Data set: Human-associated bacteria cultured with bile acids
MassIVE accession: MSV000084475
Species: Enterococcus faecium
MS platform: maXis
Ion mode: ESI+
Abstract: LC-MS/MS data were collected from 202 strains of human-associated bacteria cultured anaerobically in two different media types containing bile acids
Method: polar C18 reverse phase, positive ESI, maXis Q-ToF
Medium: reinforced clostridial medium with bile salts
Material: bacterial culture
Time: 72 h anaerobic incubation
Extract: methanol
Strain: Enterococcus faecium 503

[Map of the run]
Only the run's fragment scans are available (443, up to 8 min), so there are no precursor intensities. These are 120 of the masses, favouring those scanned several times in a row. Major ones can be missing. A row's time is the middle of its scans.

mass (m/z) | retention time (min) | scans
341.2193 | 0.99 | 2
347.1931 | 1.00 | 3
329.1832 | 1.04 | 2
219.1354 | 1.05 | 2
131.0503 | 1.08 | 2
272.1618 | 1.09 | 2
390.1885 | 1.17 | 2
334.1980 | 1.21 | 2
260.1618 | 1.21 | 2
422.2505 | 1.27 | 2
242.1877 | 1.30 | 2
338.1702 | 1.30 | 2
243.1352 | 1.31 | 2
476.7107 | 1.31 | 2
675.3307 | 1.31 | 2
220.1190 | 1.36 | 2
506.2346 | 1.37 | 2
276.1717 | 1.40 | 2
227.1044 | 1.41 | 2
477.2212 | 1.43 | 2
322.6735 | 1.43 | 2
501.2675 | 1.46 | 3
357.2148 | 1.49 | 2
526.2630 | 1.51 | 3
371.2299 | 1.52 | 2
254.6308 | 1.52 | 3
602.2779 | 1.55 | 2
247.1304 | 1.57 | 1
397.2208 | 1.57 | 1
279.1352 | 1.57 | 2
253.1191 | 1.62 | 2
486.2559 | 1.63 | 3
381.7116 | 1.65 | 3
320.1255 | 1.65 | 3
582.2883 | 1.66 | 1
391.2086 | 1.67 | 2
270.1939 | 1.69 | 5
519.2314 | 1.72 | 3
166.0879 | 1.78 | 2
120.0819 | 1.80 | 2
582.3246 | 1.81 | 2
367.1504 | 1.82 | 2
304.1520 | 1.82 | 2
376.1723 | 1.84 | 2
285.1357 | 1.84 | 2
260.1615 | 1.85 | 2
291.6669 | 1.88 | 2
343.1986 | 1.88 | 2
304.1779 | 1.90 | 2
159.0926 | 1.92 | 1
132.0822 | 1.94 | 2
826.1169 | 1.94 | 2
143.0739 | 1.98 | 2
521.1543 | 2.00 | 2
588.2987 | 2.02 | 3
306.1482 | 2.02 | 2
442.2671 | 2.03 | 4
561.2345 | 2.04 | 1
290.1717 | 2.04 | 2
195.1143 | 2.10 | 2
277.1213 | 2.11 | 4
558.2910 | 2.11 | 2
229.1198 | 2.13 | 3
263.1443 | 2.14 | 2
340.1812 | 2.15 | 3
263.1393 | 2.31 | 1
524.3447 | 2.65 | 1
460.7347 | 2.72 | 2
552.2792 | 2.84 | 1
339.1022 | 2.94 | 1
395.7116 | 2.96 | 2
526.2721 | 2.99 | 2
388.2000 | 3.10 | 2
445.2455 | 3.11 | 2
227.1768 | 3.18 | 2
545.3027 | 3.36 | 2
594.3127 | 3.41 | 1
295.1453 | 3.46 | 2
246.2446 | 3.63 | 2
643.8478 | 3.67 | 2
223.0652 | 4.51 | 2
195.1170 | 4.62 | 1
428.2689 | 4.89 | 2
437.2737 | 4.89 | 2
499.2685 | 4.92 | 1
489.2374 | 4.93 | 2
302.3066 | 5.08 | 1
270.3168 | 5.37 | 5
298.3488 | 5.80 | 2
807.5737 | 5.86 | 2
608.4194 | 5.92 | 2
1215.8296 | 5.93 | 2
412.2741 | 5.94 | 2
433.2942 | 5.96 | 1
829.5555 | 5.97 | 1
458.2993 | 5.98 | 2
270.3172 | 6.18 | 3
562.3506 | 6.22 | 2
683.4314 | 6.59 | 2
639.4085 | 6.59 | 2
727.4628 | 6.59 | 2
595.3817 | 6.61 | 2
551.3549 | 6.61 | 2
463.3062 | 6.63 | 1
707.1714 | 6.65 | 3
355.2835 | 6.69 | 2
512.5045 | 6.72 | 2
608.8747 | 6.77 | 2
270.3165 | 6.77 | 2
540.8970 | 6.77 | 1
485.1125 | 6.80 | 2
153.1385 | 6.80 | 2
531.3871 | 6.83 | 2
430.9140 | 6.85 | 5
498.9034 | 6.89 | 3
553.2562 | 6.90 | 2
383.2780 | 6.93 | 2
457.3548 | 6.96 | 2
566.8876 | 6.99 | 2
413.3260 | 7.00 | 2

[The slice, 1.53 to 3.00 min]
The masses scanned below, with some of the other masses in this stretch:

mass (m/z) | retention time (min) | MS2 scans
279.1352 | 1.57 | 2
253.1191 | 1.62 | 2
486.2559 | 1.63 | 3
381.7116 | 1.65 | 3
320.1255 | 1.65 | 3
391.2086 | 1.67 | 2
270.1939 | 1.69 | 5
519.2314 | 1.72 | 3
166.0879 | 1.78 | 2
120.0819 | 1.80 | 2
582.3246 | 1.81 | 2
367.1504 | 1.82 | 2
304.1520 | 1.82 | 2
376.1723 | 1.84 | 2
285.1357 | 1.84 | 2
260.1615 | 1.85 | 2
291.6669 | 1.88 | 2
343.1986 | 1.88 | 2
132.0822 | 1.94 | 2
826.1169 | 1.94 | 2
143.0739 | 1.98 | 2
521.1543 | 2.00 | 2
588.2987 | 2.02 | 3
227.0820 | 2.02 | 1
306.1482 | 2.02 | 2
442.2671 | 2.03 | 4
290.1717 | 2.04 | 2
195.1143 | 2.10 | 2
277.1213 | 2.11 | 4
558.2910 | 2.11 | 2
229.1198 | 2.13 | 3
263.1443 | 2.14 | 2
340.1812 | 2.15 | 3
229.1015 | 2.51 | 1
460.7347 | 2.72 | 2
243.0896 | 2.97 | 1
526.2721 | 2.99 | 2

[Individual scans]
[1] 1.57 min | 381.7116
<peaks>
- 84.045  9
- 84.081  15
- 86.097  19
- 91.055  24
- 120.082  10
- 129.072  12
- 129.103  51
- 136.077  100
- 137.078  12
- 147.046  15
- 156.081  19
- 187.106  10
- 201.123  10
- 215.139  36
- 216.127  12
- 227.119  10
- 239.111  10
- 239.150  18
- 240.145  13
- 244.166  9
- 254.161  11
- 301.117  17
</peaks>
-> By mass alone: 156.081 C11H10N+, 129.103 C6H13N2O+, 91.055 C7H7+, 86.097 C5H12N+, 84.081 C5H10N+, 84.045 C4H6NO+. Possible markers: 91.055 (benzyl or tropylium), 86.097 (leucine or isoleucine immonium), 84.081 (lysine or pipecolate immonium).

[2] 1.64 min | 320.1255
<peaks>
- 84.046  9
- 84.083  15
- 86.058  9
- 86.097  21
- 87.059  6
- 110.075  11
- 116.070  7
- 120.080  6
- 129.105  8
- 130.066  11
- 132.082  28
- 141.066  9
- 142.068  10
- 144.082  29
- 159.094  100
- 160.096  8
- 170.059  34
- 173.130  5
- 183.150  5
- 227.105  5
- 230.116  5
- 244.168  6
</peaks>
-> Composition C15H18N3O5+; not identified further. This scan alone may not settle the call. Much of the strong signal is not assigned to this ion.

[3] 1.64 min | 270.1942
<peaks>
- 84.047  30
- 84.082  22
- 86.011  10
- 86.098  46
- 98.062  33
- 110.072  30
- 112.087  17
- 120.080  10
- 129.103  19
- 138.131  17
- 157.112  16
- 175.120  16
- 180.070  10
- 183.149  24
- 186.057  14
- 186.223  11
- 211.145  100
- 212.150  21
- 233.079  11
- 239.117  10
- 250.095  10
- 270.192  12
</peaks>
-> Tentative composition C12H24N5O2+. This scan alone may not settle the call.

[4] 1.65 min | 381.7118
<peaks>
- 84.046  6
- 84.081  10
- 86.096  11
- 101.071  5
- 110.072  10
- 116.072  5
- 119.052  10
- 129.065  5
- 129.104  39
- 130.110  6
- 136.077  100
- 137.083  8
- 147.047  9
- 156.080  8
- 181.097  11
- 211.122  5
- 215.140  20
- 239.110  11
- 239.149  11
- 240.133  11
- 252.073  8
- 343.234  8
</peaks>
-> By mass alone: 101.071 C4H9N2O+, 86.096 C5H12N+, 84.081 C5H10N+.

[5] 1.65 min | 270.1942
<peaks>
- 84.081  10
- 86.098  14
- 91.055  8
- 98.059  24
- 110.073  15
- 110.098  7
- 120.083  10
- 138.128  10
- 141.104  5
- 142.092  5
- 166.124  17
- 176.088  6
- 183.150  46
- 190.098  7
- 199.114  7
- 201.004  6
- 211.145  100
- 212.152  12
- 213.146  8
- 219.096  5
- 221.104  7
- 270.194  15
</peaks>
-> Tentative composition C12H24N5O2+. This scan alone may not settle the call.

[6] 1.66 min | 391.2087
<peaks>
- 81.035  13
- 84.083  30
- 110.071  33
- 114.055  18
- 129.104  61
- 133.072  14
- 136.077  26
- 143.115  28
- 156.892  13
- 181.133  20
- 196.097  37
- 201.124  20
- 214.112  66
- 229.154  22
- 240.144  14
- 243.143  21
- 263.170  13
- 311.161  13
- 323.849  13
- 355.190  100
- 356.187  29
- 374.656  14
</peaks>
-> Tentative composition C17H31N2O8+. This scan alone may not settle the call.

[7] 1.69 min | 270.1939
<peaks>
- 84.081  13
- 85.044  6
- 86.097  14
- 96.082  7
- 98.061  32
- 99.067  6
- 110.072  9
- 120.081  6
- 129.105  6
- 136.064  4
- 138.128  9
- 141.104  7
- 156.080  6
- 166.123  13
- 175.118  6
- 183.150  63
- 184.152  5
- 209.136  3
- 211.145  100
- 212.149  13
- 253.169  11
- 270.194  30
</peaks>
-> Tentatively cyclo(L-Leu-Arg), CC(C)CC1NC(=O)C(CCCNC(=N)N)NC1=O or a related isomer (C12H23N5O2, [M+H]+). Class: Carboxylic acids and derivatives.
Peak assignments: 270.194 C12H24N5O2+ (precursor); 211.145 C11H19N2O2+ loss of CH5N3; 183.150 C10H19N2O+ loss of C2H5N3O; 166.123 C10H16NO+ loss of C2H8N4O; 138.128 C9H16N+ loss of C3H8N4O2; 120.081 C8H10N+ loss of C4H14N4O2; 98.061 C5H8NO+ loss of C7H16N4O; 86.097 C5H12N+ loss of C7H12N4O2; 84.081 C5H10N+ loss of C7H14N4O2
Candidates for C12H23N5O2 [M+H]+, with the chance of each: cyclo(L-Leu-Arg), CC(C)CC1NC(=O)C(CCCNC(=N)N)NC1=O 44%; CCC(C)C1NC(=O)C(CCCNC(=N)N)NC1=O (in silico) 7%; other 49%

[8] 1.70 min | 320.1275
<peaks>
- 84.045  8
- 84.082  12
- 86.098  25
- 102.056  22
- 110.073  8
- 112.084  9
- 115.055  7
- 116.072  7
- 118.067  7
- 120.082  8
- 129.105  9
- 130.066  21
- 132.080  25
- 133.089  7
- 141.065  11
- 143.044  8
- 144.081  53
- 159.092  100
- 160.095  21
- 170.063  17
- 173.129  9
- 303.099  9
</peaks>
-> By mass alone: 144.081 C10H10N+, 141.065 C6H9N2O2+, 132.080 C9H10N+, 84.045 C4H6NO+.

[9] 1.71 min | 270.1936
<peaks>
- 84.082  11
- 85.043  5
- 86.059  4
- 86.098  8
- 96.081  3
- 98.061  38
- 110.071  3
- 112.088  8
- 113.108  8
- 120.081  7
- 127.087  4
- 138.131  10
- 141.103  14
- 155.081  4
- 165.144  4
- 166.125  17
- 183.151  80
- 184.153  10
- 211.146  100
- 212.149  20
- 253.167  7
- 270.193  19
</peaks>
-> Composition C12H24N5O2+; not identified further. This scan alone may not settle the call.

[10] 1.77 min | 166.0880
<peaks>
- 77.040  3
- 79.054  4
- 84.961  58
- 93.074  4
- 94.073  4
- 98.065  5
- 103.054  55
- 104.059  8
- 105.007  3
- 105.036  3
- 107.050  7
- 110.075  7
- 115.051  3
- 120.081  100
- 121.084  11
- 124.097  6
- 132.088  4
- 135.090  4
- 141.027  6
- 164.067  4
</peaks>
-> Precursor loses CH2O2 to 120.081. By mass alone: 120.081 C8H10N+, 107.050 C7H7O+, 103.054 C8H7+. Possible markers: 120.081 (phenylalanine immonium).

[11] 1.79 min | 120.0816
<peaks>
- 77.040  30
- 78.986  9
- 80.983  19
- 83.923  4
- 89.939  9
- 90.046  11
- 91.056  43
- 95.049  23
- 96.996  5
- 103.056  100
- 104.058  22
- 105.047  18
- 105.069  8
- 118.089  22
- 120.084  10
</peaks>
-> Composition C8H10N+; not identified further. This scan alone may not settle the call.

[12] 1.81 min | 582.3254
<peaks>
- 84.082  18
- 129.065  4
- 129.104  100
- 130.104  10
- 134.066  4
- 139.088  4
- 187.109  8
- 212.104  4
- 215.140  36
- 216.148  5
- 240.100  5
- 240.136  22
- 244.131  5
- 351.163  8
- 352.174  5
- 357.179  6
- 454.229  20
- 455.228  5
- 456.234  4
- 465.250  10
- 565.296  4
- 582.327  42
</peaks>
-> Ion C26H44N7O8+, likely [M+H]+ of C26H43N7O8; structure open.

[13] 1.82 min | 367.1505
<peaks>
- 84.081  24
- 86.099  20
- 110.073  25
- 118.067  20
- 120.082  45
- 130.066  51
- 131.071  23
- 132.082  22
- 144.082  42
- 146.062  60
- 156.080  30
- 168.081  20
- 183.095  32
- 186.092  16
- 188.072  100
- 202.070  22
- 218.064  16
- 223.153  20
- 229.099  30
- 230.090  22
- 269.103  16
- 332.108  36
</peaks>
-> Composition C17H23N2O7+; not identified further.

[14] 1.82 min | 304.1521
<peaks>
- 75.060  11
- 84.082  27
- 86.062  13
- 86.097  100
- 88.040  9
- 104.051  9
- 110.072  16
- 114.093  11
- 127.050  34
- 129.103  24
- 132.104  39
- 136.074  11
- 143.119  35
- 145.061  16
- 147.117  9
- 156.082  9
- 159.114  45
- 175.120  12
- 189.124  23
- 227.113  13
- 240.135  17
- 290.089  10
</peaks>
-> Tentative composition C12H22N3O6+. This scan alone may not settle the call.
Peak assignments: 240.135 C11H18N3O3+ loss of CH2O2 + H2O; 189.124 C8H17N2O3+ loss of C4H5NO3; 156.082 C11H10N+; 147.117 C11H15+ loss of CH7N3O6; 145.061 C5H9N2O3+ loss of C7H13NO3; 129.103 C6H13N2O+ loss of C6H9NO5; 127.050 C5H7N2O2+ loss of C7H15NO4; 110.072 C5H8N3+ loss of C7H14O6; 88.040 C3H6NO2+; 86.097 C5H12N+
Candidates for C12H21N3O6 [M+H]+, with the chance of each: Asp-Gly-Leu, CC(C)CC(NC(=O)CNC(=O)C(N)CC(=O)O)C(=O)O 5%; Gly-Asp-Ile, CCC(C)C(NC(=O)C(CC(=O)O)NC(=O)CN)C(=O)O 4%; Asp-Gly-Ile, CCC(C)C(NC(=O)CNC(=O)C(N)CC(=O)O)C(=O)O 4%; other 87%

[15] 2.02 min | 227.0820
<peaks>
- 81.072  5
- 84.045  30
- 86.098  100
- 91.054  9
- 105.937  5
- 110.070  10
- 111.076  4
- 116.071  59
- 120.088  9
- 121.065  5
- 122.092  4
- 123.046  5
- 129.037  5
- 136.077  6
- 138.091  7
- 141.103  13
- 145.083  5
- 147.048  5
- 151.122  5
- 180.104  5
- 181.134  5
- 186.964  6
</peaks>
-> By mass alone: 91.054 C7H7+.

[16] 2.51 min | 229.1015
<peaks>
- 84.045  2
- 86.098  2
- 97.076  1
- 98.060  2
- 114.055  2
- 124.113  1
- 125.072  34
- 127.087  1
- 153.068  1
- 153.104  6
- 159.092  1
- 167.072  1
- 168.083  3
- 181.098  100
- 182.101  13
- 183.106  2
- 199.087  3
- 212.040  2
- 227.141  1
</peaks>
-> Tentative composition C10H17N2O2S+. This spectrum alone may not be enough to confirm it.

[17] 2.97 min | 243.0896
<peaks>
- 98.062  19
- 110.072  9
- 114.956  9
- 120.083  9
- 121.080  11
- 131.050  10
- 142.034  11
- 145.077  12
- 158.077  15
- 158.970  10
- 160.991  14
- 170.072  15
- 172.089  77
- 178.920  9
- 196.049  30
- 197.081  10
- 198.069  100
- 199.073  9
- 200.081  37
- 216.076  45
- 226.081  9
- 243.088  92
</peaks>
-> Precursor loses CH3NO to 198.069.

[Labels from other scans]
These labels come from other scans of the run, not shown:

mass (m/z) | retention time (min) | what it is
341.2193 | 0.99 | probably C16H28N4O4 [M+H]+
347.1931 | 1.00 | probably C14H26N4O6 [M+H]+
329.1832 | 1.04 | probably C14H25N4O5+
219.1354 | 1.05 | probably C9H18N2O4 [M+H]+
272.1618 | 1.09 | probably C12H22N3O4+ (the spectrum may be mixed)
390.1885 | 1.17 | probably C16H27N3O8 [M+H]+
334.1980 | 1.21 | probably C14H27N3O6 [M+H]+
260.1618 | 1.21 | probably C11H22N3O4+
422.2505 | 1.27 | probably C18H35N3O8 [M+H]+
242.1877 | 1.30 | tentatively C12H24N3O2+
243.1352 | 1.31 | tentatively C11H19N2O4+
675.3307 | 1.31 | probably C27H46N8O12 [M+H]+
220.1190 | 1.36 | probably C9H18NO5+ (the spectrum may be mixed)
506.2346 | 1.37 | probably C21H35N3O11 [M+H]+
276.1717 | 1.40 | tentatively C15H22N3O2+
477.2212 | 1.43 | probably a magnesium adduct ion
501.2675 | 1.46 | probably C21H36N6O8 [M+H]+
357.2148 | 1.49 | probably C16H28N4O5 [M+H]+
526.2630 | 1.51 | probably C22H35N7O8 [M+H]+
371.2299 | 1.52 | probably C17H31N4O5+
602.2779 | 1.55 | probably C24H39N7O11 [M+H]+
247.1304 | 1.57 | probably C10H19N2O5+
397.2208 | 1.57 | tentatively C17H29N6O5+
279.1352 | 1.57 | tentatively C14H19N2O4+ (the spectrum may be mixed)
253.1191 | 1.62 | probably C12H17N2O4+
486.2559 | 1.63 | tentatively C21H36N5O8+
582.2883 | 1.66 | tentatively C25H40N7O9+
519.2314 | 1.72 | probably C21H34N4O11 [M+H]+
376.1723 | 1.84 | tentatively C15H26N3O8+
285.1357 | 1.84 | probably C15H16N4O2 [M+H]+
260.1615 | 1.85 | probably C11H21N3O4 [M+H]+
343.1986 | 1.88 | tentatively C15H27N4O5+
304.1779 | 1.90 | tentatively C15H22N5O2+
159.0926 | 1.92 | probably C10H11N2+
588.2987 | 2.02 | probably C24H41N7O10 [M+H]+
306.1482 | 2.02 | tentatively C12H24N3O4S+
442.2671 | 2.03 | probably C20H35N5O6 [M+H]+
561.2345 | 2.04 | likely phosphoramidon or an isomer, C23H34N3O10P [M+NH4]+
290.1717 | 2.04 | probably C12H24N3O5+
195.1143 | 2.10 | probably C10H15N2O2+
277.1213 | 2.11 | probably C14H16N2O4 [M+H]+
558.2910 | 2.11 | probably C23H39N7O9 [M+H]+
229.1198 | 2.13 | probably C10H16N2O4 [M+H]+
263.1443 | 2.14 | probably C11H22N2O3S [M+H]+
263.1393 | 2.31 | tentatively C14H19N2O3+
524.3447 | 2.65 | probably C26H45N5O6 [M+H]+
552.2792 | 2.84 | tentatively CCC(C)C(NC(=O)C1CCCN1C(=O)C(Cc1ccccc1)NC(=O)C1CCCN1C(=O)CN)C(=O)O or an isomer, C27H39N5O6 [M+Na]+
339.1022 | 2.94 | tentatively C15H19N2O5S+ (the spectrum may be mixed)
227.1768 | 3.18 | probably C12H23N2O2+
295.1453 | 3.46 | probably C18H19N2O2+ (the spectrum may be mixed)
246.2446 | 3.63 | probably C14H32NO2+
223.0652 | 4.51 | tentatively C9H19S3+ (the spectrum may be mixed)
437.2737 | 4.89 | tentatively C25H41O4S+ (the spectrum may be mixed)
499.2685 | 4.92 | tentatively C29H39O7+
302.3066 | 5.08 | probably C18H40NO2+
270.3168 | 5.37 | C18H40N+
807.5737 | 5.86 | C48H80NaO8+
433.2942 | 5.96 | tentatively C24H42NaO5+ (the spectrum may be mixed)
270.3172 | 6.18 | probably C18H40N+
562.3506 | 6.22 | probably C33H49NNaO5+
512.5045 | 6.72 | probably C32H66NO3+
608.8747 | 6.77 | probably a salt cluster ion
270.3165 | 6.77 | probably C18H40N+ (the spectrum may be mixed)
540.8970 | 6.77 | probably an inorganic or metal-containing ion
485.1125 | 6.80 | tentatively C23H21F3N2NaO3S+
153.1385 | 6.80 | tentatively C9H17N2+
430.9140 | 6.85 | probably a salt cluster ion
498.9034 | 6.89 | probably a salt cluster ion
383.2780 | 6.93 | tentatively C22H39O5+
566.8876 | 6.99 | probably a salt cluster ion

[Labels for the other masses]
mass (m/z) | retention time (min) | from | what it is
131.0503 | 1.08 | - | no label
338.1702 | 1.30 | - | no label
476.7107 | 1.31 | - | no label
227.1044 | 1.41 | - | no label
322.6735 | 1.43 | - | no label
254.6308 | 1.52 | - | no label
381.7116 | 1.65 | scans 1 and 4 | no label
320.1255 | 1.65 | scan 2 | probably C15H18N3O5+ (the spectrum may be mixed)
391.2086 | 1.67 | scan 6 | tentatively C17H31N2O8+
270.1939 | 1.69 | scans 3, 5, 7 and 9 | tentatively cyclo(L-Leu-Arg) or an isomer, C12H23N5O2 [M+H]+
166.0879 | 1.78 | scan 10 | no label
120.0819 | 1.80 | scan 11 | probably C8H10N+
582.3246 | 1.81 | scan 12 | probably C26H43N7O8 [M+H]+
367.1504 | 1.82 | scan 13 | probably C17H23N2O7+
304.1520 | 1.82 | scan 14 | tentatively C12H22N3O6+
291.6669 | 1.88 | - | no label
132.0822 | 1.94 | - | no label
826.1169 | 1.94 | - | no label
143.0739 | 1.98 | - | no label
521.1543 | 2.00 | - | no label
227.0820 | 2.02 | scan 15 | no label
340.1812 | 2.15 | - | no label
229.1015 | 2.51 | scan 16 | tentatively C10H17N2O2S+
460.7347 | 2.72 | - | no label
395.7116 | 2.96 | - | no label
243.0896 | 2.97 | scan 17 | no label
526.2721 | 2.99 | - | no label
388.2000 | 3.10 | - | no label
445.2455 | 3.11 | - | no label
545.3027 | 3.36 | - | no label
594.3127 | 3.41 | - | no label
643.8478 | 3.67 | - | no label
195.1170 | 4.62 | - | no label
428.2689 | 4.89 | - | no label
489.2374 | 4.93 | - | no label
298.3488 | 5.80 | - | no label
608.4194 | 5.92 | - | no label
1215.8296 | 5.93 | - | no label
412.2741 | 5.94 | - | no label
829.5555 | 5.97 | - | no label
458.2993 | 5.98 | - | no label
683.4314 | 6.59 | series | likely an ethoxylated polymer, one of a series with steps of C2H4O
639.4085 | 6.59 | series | likely an ethoxylated polymer, one of a series with steps of C2H4O
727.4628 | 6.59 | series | likely an ethoxylated polymer, one of a series with steps of C2H4O
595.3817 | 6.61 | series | likely an ethoxylated polymer, one of a series with steps of C2H4O
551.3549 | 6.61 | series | likely an ethoxylated polymer, one of a series with steps of C2H4O
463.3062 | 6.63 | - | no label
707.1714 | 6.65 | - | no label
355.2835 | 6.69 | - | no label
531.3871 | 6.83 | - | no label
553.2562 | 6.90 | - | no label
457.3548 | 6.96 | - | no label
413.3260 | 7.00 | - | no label